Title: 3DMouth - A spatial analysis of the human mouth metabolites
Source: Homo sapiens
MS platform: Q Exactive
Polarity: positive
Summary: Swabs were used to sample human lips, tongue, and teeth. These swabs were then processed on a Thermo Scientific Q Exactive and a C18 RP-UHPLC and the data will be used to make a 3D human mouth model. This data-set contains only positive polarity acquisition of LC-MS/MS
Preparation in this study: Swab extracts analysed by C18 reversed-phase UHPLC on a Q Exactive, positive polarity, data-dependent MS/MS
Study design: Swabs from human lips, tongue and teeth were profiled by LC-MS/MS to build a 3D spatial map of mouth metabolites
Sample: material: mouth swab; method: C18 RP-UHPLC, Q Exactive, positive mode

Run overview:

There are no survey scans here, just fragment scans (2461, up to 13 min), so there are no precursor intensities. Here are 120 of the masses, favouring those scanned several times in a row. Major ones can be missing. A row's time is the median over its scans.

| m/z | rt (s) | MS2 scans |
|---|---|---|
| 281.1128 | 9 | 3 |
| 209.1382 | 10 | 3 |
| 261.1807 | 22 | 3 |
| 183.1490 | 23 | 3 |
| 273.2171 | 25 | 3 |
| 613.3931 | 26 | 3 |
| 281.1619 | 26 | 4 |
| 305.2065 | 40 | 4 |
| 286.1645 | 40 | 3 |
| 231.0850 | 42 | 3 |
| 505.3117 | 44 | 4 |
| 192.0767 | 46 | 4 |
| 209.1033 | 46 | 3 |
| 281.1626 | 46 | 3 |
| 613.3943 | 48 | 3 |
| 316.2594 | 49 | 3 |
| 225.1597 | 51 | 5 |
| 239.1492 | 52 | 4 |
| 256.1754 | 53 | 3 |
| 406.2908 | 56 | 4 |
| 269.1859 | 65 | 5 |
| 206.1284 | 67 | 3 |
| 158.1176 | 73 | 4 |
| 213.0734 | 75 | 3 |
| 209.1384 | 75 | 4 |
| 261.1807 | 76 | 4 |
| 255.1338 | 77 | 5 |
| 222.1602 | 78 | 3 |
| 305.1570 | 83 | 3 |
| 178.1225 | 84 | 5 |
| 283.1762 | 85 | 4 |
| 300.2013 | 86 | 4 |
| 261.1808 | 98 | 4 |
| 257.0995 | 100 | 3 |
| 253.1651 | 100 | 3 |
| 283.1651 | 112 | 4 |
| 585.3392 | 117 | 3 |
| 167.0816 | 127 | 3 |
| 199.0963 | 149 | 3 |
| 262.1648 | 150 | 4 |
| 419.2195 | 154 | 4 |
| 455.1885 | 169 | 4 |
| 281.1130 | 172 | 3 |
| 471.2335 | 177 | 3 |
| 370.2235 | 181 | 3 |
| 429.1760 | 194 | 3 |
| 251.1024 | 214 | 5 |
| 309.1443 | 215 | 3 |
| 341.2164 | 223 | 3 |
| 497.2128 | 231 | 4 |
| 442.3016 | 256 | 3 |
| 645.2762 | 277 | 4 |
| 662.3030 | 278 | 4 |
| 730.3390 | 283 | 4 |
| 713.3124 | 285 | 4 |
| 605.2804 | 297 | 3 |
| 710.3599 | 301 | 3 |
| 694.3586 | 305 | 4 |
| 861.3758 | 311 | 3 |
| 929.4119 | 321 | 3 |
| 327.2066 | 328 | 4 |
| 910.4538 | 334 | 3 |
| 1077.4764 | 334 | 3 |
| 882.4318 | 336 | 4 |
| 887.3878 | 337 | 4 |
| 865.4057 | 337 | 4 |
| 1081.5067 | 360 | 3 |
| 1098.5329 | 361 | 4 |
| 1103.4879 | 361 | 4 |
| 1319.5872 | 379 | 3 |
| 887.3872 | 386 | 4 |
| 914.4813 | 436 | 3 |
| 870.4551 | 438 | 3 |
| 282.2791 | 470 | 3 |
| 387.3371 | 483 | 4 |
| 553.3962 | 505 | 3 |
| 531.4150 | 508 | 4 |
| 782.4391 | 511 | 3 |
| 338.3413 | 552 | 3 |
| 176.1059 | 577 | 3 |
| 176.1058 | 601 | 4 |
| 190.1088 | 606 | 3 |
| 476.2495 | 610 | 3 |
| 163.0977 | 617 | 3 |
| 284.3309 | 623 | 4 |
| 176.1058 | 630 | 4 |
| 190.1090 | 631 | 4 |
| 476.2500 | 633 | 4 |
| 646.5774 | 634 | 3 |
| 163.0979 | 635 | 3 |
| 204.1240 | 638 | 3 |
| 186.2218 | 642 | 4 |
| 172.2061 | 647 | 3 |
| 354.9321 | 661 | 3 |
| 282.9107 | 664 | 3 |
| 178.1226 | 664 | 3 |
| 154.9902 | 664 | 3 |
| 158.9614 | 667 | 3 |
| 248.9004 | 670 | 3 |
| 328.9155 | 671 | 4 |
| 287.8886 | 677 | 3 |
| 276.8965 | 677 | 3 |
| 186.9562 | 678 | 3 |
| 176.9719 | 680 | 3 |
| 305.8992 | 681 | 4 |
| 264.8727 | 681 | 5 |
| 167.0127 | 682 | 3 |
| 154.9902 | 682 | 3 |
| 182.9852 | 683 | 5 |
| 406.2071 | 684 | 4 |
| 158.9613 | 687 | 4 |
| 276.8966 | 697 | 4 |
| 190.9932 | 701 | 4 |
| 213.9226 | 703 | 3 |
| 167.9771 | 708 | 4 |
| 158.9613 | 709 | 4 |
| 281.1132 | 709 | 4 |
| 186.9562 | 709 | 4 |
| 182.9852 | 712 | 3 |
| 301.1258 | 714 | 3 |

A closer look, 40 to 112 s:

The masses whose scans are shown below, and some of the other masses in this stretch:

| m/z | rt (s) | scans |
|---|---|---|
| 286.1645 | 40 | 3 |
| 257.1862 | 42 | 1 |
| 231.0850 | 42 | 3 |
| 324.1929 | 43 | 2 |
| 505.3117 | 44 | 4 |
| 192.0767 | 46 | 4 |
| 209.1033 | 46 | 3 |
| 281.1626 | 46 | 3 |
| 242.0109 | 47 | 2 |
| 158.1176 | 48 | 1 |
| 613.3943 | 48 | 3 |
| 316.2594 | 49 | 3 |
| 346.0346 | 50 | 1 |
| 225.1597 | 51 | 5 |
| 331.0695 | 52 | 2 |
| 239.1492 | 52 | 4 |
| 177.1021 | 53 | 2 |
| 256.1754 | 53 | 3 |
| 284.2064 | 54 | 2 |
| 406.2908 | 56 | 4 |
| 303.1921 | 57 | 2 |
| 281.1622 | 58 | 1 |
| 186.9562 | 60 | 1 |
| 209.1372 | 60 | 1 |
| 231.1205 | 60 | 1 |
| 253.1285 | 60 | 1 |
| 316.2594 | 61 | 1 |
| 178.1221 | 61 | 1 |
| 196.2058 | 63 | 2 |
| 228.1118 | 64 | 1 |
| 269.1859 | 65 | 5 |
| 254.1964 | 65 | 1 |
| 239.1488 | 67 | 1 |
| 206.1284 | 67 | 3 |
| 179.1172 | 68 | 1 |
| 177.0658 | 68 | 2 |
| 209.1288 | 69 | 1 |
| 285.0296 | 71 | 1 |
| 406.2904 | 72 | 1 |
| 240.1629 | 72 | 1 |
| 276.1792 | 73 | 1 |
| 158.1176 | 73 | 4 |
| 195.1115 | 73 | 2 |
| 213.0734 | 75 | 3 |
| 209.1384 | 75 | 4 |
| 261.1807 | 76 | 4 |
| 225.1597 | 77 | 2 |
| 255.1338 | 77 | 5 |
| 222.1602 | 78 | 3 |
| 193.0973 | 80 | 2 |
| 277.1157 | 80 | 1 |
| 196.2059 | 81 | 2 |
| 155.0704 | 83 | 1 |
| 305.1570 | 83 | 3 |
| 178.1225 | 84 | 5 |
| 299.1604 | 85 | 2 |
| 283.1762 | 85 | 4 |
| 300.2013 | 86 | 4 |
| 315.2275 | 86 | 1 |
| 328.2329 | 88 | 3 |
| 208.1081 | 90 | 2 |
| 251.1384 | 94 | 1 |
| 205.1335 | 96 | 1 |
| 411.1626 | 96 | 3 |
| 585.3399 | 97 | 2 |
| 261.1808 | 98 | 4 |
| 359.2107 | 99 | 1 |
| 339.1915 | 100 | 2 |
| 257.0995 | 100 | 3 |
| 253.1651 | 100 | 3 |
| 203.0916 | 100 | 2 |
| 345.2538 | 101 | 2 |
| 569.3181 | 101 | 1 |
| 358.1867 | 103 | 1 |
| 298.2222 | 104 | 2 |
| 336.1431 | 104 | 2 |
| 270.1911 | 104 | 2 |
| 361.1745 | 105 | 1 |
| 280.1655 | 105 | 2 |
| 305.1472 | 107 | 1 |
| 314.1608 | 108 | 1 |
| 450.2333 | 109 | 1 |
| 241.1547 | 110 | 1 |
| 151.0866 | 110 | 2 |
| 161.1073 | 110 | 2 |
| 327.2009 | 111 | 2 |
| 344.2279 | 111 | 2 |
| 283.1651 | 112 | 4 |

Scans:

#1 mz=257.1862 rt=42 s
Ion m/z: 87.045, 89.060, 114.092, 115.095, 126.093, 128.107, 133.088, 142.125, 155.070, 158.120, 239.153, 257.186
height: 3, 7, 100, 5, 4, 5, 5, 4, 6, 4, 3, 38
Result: C13H25N2O3+; most likely C13H24N2O3 as [M+H]+. No structure assigned. Confidence 0.87.
Peaks:
- 114.092: C6H12NO+
- 128.107: C7H14NO+
- 257.186: precursor

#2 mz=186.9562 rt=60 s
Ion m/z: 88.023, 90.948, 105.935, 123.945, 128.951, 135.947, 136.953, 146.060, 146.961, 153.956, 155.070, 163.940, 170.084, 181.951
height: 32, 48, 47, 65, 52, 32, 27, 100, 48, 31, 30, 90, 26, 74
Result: Reads as inorganic or metal-containing ion. Confidence 0.80.

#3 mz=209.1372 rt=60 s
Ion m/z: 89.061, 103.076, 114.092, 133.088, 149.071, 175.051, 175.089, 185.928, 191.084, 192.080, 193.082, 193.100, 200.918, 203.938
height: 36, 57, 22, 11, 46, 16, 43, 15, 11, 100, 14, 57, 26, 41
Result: Best ion formula, uncertain: C9H21O5+. Some main peaks are unassigned, so the spectrum may be mixed.

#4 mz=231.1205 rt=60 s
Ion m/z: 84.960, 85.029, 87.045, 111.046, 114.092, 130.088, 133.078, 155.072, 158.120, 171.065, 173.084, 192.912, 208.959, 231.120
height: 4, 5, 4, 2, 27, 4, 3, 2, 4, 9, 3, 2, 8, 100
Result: Best ion formula, uncertain: C9H20NaO5+. This scan alone may not settle the call.

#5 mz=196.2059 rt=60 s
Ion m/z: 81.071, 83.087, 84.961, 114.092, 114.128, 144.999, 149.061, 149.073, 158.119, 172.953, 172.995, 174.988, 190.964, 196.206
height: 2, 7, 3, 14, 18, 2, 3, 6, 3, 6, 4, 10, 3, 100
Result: [M+H]+ of C13H25N; probably N,N-Dicyclohexylmethylamine, CN(C1CCCCC1)C1CCCCC1 or a near isomer.

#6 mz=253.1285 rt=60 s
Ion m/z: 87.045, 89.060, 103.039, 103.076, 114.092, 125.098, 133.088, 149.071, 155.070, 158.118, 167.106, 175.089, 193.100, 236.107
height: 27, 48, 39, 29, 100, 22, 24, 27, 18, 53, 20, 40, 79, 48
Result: Fragments with one fitting formula: 89.060 C4H9O2+, 87.045 C4H7O2+. Often a marker: 89.060 (polyethylene glycol unit); isomers are possible. No formula scored well. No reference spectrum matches.

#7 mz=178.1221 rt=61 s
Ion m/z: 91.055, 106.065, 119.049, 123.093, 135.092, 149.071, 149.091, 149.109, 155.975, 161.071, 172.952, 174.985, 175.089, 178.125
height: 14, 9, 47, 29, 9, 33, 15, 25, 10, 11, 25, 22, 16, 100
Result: Mass differences fit C3H9N to 119.049. Fragments with one fitting formula: 123.093 C7H11N2+, 106.065 C7H8N+, 91.055 C7H7+. Often a marker: 91.055 (benzyl or tropylium); isomers are possible. No formula scored well. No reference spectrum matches.

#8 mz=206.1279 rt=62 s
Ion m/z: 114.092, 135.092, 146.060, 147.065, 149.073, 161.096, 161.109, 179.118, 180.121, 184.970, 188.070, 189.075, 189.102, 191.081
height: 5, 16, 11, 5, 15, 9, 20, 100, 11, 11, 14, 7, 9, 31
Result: Best ion formula, uncertain: C11H16N3O+. This scan alone may not settle the call. Confidence 0.75.
Peaks:
- 114.092: C6H12NO+ (C5H4N2 lost)
- 135.092: C8H11N2+ (C3H5NO lost)
- 146.060: C9H8NO+ (C2H8N2 lost)
- 179.118: C10H15N2O+ (HCN lost)
- 189.102: C11H13N2O+ (NH3 lost)

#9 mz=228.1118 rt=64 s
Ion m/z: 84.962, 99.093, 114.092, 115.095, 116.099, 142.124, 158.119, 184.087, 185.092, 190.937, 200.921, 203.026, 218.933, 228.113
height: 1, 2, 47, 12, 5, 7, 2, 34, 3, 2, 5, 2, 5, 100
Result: Best ion formula, uncertain: C11H15N3NaO+. Another ion of the same compound would help confirm this.

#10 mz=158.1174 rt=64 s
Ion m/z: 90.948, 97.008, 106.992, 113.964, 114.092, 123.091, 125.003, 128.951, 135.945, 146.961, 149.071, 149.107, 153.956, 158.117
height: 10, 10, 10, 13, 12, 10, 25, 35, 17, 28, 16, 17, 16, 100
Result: Best ion formula, uncertain: C8H16NO2+. Another ion of the same compound would help confirm this. Some main peaks are unassigned, so the spectrum may be mixed.

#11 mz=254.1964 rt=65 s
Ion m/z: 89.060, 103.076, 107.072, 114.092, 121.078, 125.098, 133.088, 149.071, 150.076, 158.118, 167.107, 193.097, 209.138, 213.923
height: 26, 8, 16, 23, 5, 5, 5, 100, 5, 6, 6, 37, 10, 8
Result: Best ion formula, uncertain: C11H28NO5+. This scan alone may not settle the call. Some main peaks are unassigned, so the spectrum may be mixed.

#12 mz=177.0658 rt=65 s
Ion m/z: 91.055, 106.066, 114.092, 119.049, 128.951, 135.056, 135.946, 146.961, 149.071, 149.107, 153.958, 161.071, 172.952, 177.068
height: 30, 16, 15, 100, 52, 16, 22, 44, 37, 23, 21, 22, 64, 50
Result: C9H9N2O2+; most likely C9H8N2O2 as [M+H]+. No structure assigned.

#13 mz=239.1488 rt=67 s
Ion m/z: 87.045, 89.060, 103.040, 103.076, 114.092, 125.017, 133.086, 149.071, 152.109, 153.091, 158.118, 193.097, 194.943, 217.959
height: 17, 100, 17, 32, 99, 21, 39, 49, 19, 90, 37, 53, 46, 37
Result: C10H23O6+; most likely C10H22O6 as [M+H]+. No structure assigned. Some main peaks are unassigned, so the spectrum may be mixed.

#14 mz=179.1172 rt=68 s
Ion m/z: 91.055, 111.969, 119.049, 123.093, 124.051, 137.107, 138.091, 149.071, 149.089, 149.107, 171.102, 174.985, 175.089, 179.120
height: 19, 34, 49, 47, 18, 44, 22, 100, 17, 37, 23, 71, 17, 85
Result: Mass differences fit CH2O to 149.107, C2H2O to 137.107. Fragments with one fitting formula: 123.093 C7H11N2+, 91.055 C7H7+. Often a marker: 91.055 (benzyl or tropylium); isomers are possible. No formula scored well. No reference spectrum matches.

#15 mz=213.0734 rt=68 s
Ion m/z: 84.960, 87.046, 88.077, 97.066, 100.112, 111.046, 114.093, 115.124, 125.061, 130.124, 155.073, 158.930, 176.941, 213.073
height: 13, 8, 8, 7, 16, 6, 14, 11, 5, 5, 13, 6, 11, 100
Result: Fragments with one fitting formula: 97.066 C6H9O+, 87.046 C4H7O2+. No formula scored well. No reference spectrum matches.

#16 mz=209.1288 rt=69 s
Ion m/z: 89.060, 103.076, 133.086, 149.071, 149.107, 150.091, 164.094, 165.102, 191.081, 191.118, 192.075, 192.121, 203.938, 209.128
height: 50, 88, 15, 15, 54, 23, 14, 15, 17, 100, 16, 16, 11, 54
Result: Ion formula C11H17N2O2+; adduct and structure open. Confidence 1.00. Likely class: Benzene and substituted derivatives.
Peaks:
- 103.076: C5H11O2+
- 149.071: C8H9N2O+ (C3H8O lost)
- 149.107: C9H13N2+ (C2H4O2 lost)
- 150.091: C9H12NO+ (C2H5NO lost)
- 165.102: C9H13N2O+ (C2H4O lost)
- 191.118: C11H15N2O+ (H2O lost)
- 209.128: precursor

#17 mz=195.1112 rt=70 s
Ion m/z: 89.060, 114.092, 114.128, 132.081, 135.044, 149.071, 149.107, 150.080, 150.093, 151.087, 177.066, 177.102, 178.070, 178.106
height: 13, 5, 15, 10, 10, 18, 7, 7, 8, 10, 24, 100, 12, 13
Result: Best ion formula, uncertain: C10H15N2O2+. Another ion of the same compound would help confirm this. Confidence 0.65.
Peaks:
- 114.092: C6H12NO+ (C4H3NO lost)
- 132.081: C9H10N+ (CH5NO2 lost)
- 135.044: C8H7O2+ (C2H8N2 lost)
- 149.071: C8H9N2O+ (C2H6O lost)
- 149.107: C9H13N2+ (CH2O2 lost)
- 151.087: C8H11N2O+ (C2H4O lost)
- 177.102: C10H13N2O+ (H2O lost)

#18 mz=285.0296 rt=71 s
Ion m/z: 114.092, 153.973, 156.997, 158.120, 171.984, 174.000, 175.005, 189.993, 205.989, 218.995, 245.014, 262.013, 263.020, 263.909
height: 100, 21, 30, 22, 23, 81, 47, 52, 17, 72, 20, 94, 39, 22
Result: Likely iron adduct ion: FeC10H15NO5+. Confidence 0.84.

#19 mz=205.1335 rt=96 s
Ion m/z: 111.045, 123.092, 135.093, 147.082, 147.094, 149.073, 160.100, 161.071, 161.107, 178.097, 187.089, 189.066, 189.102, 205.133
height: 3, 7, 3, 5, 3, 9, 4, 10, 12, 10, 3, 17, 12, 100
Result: Best ion formula, uncertain: C12H17N2O+. Confidence 0.83.
Peaks:
- 123.092: C7H11N2+ (C5H6O lost)
- 135.093: C8H11N2+ (C4H6O lost)
- 147.082: C10H11O+ (C2H6N2 lost)
- 161.071: C9H9N2O+ (C3H8 lost)
- 161.107: C10H13N2+ (C2H4O lost)
- 189.102: C11H13N2O+ (CH4 lost)
- 205.133: precursor

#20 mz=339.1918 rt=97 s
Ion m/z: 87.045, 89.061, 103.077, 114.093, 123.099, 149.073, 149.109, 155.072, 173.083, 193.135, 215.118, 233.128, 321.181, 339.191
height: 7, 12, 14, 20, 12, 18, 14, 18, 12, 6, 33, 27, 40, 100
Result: C17H27N2O5+; most likely C17H26N2O5 as [M+H]+. No structure assigned. This scan alone may not settle the call. Confidence 0.75.
Peaks:
- 87.045: C4H7O2+
- 103.077: C5H11O2+
- 114.093: C6H12NO+
- 193.135: C11H17N2O+
- 233.128: C13H17N2O2+
- 321.181: C17H25N2O4+ (H2O lost)
- 339.191: precursor

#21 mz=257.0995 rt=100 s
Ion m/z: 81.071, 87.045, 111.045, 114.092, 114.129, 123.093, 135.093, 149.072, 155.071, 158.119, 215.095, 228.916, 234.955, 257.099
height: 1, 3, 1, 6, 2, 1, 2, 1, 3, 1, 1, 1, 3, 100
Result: Ion formula C10H18NaO6+; adduct and structure open. Another ion of the same compound would help confirm this.

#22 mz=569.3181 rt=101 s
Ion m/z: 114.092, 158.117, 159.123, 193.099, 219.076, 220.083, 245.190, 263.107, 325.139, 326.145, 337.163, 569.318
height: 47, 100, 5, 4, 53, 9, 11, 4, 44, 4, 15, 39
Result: Best ion formula, uncertain: C27H45N4O9+. Confidence 0.50.
Peaks:
- 114.092: C6H12NO+
- 158.117: C8H16NO2+
- 219.076: C11H11N2O3+
- 220.083: C8H14NO6+
- 245.190: C17H25O+
- 325.139: C15H21N2O6+
- 569.318: precursor

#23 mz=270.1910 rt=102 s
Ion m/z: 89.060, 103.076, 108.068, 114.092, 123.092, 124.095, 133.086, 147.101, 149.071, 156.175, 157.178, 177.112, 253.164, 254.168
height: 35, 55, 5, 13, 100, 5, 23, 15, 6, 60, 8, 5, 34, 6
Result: Ion formula C11H28NO6+; adduct and structure open. Confidence 1.00. Likely class: Organooxygen compounds.
Peaks:
- 89.060: C4H9O2+
- 103.076: C5H11O2+
- 133.086: C6H13O3+
- 147.101: C7H15O3+
- 156.175: C10H22N+
- 177.112: C8H17O4+
- 253.164: C11H25O6+ (NH3 lost)

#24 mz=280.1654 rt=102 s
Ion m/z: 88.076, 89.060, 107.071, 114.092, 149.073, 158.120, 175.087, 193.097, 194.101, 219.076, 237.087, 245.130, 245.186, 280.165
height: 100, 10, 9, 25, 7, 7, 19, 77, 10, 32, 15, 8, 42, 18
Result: Best ion formula, uncertain: C14H22N3O3+. Confidence 0.52.
Peaks:
- 88.076: C4H10NO+
- 107.071: C4H11O3+
- 114.092: C6H12NO+
- 149.073: C8H9N2O+
- 175.087: C10H11N2O+
- 193.097: C10H13N2O2+ (C4H9NO lost)
- 245.130: C14H17N2O2+ (H2O + NH3 lost)
- 280.165: precursor

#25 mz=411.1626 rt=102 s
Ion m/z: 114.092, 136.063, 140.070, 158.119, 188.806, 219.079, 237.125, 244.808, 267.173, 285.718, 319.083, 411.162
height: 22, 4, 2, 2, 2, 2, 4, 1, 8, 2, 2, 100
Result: C16H23N6O7+; most likely C16H22N6O7 as [M+H]+. No structure assigned. This scan alone may not settle the call. Confidence 0.73.
Peaks:
- 114.092: C6H12NO+
- 136.063: C5H6N5+
- 140.070: C7H10NO2+
- 158.119: C8H16NO2+
- 237.125: C12H17N2O3+
- 267.173: C14H23N2O3+
- 411.162: precursor

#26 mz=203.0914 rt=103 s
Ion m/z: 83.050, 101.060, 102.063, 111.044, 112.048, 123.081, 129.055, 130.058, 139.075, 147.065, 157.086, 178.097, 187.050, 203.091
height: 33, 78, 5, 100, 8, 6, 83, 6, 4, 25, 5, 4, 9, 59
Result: C9H15O5+; most likely C9H14O5 as [M+H]+. No structure assigned. Confidence 0.72.
Candidates, with the chance of each:
- 6-(2,3-dihydroxypropoxy)-6-oxohexanoic acid, O=C(O)CCCCC(=O)OCC(O)CO as [M+H-H2O]+ 0.09
- 6-(oxiran-2-ylmethoxy)-6-oxohexanoic acid, O=C(O)CCCCC(=O)OCC1CO1 as [M+H]+ 0.03
- O=C1CCCCC(=O)OCC(O)CO1 as [M+H]+ (in silico) 0.03
- something else 0.85
Peaks:
- 83.050: C5H7O+
- 101.060: C5H9O2+
- 111.044: C6H7O2+ (C3H8O3 lost)
- 123.081: C8H11O+ (CH4O4 lost)
- 129.055: C6H9O3+ (C3H6O2 lost)
- 147.065: C6H11O4+ (C3H4O lost)
- 157.086: C8H13O3+ (CH2O2 lost)
- 203.091: precursor

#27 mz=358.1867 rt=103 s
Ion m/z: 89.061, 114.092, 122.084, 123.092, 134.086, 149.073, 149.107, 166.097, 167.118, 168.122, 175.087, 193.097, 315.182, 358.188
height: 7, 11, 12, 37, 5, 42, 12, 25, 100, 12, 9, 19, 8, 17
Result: C18H24N5O3+; most likely C18H23N5O3 as [M+H]+. No structure assigned. Confidence 0.87.
Peaks:
- 114.092: C6H12NO+
- 123.092: C7H11N2+
- 149.107: C9H13N2+
- 166.097: C8H12N3O+
- 167.118: C9H15N2O+
- 175.087: C10H11N2O+
- 193.097: C10H13N2O2+
- 315.182: C17H23N4O2+ (HNCO lost)
- 358.188: precursor

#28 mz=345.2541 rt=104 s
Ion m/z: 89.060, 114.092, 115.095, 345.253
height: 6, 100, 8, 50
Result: Best ion formula, uncertain: C21H33N2O2+. Confidence 0.73.
Peaks:
- 114.092: C6H12NO+
- 345.253: precursor

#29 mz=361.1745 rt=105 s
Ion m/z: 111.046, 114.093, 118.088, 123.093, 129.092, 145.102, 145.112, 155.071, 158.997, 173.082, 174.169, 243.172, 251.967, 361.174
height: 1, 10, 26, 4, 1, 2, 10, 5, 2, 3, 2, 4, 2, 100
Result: Elutes with scan 20, and the two masses fit one molecule, C17H26N2O5, as [M+H]+ there and [M+Na]+ here. That would make the ion C17H26N2NaO5+.
Peaks:
- 111.046: C6H7O2+
- 114.093: C6H12NO+
- 118.088: C5H12NO2+
- 123.093: C7H11N2+
- 129.092: C7H13O2+
- 145.102: C11H13+
- 173.082: C8H13O4+
- 361.174: precursor

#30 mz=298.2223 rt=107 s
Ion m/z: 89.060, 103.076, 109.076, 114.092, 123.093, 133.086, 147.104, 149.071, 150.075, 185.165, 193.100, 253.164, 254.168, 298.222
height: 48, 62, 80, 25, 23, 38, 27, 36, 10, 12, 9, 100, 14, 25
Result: Best ion formula, uncertain: C13H32NO6+. This scan alone may not settle the call. Confidence 0.75.
Peaks:
- 89.060: C4H9O2+
- 103.076: C5H11O2+
- 133.086: C6H13O3+
- 253.164: C11H25O6+ (C2H7N lost)
- 298.222: precursor

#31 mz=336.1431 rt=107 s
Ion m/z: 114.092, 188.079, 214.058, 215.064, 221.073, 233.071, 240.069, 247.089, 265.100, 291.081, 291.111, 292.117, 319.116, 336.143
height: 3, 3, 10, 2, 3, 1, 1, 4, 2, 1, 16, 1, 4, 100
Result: Best ion formula, uncertain: C16H19N5NaO2+. This scan alone may not settle the call. Confidence 0.71.
Peaks:
- 114.092: C6H12NO+
- 188.079: C8H11N3NaO+
- 214.058: C9H9N3NaO2+
- 221.073: C14H9N2O+
- 319.116: C16H16N4NaO2+ (NH3 lost)
- 336.143: precursor

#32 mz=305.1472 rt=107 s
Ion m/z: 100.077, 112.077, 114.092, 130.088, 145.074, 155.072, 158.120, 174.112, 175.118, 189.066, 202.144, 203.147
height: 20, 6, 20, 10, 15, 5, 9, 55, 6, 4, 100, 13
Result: Fragments with one fitting formula: 130.088 C6H12NO2+, 112.077 C6H10NO+, 100.077 C5H10NO+. No formula scored well. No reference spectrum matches.

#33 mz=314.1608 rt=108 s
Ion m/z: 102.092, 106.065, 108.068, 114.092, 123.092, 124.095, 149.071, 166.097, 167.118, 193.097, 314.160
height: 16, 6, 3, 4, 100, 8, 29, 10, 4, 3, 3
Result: Best ion formula, uncertain: C16H20N5O2+. This scan alone may not settle the call. Confidence 0.73.
Peaks:
- 102.092: C5H12NO+
- 106.065: C7H8N+
- 114.092: C6H12NO+
- 123.092: C7H11N2+
- 149.071: C8H9N2O+
- 166.097: C8H12N3O+
- 314.160: precursor

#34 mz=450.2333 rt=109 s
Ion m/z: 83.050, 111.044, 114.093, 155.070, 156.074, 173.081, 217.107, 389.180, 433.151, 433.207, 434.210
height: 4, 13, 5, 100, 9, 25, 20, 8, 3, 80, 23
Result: Likely 1,4,7,14,17,20-hexaoxacyclohexacosane-8,13,21,26-tetrone, O=C1CCCCC(=O)OCCOCCOC(=O)CCCCC(=O)OCCOCCO1 (C20H32O10, [M+NH4]+). Confidence 0.74. Likely class: Carboxylic acids and derivatives.
Candidates for C20H32O10 [M+NH4]+, with the chance of each:
- 1,4,7,14,17,20-hexaoxacyclohexacosane-8,13,21,26-tetrone, O=C1CCCCC(=O)OCCOCCOC(=O)CCCCC(=O)OCCOCCO1 0.74
- something else 0.26
Peaks:
- 111.044: C6H7O2+
- 173.081: C8H13O4+
- 217.107: C10H17O5+
- 389.180: C18H29O9+ (C2H7NO lost)
- 433.207: C20H33O10+ (NH3 lost)

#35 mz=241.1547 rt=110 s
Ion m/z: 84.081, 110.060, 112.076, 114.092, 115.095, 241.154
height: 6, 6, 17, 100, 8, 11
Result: C12H21N2O3+; most likely C12H20N2O3 as [M+H]+. No structure assigned. Confidence 0.86.
Peaks:
- 84.081: C5H10N+
- 110.060: C6H8NO+
- 112.076: C6H10NO+
- 114.092: C6H12NO+
- 241.154: precursor

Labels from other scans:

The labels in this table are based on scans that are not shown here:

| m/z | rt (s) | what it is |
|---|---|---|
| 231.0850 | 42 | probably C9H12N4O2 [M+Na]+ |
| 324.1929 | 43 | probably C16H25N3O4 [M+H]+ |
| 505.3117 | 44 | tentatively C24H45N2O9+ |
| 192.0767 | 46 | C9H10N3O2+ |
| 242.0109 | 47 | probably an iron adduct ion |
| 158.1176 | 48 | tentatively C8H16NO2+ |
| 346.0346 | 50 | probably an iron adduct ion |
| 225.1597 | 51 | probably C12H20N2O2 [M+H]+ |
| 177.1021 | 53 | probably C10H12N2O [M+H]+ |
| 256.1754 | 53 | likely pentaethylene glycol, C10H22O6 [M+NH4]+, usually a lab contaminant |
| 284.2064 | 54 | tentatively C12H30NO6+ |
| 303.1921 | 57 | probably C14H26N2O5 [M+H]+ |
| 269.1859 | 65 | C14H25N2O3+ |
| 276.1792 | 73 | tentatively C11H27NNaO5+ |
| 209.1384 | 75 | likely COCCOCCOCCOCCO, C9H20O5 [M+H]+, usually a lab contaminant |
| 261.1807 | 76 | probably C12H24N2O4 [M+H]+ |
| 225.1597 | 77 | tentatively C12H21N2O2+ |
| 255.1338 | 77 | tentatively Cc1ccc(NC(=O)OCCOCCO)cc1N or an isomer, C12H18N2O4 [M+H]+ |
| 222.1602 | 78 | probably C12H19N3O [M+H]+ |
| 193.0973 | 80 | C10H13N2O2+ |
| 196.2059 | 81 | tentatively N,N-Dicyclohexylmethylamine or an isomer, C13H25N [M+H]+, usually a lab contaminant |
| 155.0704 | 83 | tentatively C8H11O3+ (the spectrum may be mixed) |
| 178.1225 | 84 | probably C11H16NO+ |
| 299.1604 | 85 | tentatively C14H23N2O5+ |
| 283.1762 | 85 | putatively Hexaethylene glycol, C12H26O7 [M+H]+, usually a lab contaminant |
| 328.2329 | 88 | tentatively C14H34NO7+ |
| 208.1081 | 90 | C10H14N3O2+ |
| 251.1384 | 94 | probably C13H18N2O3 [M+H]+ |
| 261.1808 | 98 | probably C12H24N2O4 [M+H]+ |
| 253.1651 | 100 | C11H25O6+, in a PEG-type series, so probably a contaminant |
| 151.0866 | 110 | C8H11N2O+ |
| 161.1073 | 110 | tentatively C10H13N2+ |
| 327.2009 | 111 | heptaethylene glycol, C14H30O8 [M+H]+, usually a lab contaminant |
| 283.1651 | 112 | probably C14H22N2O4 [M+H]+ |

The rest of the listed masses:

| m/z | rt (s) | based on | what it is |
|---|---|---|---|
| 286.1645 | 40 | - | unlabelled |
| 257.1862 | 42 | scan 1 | probably C13H24N2O3 [M+H]+ |
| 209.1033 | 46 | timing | probably [M+H]+ of the molecule that gives 231.0850 (C9H12N4O2) |
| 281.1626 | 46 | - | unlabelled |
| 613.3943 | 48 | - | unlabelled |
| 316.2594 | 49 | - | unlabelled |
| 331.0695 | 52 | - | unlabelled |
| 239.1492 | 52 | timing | probably [M+H]+ of the molecule that gives 256.1754 (likely pentaethylene glycol), usually a lab contaminant |
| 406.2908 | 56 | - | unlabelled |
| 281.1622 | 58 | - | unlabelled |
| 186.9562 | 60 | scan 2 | probably an inorganic or metal-containing ion |
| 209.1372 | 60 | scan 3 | tentatively C9H21O5+ (the spectrum may be mixed) |
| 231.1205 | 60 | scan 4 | tentatively C9H20NaO5+ |
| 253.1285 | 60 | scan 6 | unlabelled |
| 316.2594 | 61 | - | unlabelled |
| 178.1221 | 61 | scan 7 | unlabelled |
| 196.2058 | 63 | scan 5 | likely N,N-Dicyclohexylmethylamine or an isomer, C13H25N [M+H]+, usually a lab contaminant |
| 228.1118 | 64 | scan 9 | tentatively C11H15N3NaO+ |
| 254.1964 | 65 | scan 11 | tentatively C11H28NO5+ (the spectrum may be mixed) |
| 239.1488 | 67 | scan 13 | probably C10H22O6 [M+H]+ (the spectrum may be mixed) |
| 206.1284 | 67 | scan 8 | tentatively C11H16N3O+ |
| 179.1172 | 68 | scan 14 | unlabelled |
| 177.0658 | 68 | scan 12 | probably C9H8N2O2 [M+H]+ |
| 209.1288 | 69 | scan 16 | C11H17N2O2+ |
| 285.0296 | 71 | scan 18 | probably an iron adduct ion |
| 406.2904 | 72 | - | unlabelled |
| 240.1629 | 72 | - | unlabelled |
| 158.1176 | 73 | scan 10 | tentatively C8H16NO2+ (the spectrum may be mixed) |
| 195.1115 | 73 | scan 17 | tentatively C10H15N2O2+ |
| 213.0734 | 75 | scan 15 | unlabelled |
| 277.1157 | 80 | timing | probably [M+Na]+ of the molecule that gives 255.1338 (tentatively Cc1ccc(NC(=O)OCCOCCO)cc1N or an isomer) |
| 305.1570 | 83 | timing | probably [M+Na]+ of the molecule that gives 283.1762 (putatively Hexaethylene glycol), usually a lab contaminant |
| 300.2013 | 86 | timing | probably [M+NH4]+ of the molecule that gives 283.1762 (putatively Hexaethylene glycol), usually a lab contaminant |
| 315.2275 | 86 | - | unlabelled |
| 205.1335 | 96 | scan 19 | tentatively C12H17N2O+ |
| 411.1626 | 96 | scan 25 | probably C16H22N6O7 [M+H]+ |
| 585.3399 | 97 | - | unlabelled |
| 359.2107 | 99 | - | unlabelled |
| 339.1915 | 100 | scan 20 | probably C17H26N2O5 [M+H]+ |
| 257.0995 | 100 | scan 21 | probably C10H18NaO6+ |
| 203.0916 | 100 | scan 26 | probably C9H14O5 [M+H]+ |
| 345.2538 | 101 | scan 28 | tentatively C21H33N2O2+ |
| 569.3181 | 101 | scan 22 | tentatively C27H45N4O9+ |
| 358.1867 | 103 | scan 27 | probably C18H23N5O3 [M+H]+ |
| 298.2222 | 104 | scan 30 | tentatively C13H32NO6+ |
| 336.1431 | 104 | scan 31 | tentatively C16H19N5NaO2+ |
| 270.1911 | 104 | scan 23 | C11H28NO6+, in a PEG-type series, so probably a contaminant |
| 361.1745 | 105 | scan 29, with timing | probably [M+Na]+ of the molecule that gives 339.1915 (C17H26N2O5) |
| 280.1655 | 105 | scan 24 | tentatively C14H22N3O3+ |
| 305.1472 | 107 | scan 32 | unlabelled |
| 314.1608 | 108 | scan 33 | tentatively C16H20N5O2+ |
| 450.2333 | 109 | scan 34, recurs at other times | likely 1,4,7,14,17,20-hexaoxacyclohexacosane-8,13,21,26-tetrone, C20H32O10 [M+NH4]+, usually a lab contaminant (perhaps background, or a peak's tail) |
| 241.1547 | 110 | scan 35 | probably C12H20N2O3 [M+H]+ |
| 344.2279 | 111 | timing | probably [M+NH4]+ of the molecule that gives 327.2009 (heptaethylene glycol), usually a lab contaminant |

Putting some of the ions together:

- At 42 s, 2 masses probably come from one molecule, C9H12N4O2: 231.0850 [M+Na]+ and 209.1033 [M+H]+.
- At 53 s, 2 masses probably come from one molecule, likely pentaethylene glycol (C10H22O6), usually a lab contaminant: 256.1754 [M+NH4]+ and 239.1492 [M+H]+.
- At 77 s, 2 masses probably come from one molecule, tentatively Cc1ccc(NC(=O)OCCOCCO)cc1N or an isomer (C12H18N2O4): 255.1338 [M+H]+ and 277.1157 [M+Na]+.
- At 85 s, 3 masses probably come from one molecule, putatively Hexaethylene glycol (C12H26O7), usually a lab contaminant: 283.1762 [M+H]+, 305.1570 [M+Na]+ and 300.2013 [M+NH4]+.
- At 100 s, 2 masses probably come from one molecule, C17H26N2O5: 339.1915 [M+H]+ and 361.1745 [M+Na]+.
- At 111 s, 2 masses probably come from one molecule, heptaethylene glycol (C14H30O8), usually a lab contaminant: 327.2009 [M+H]+ and 344.2279 [M+NH4]+.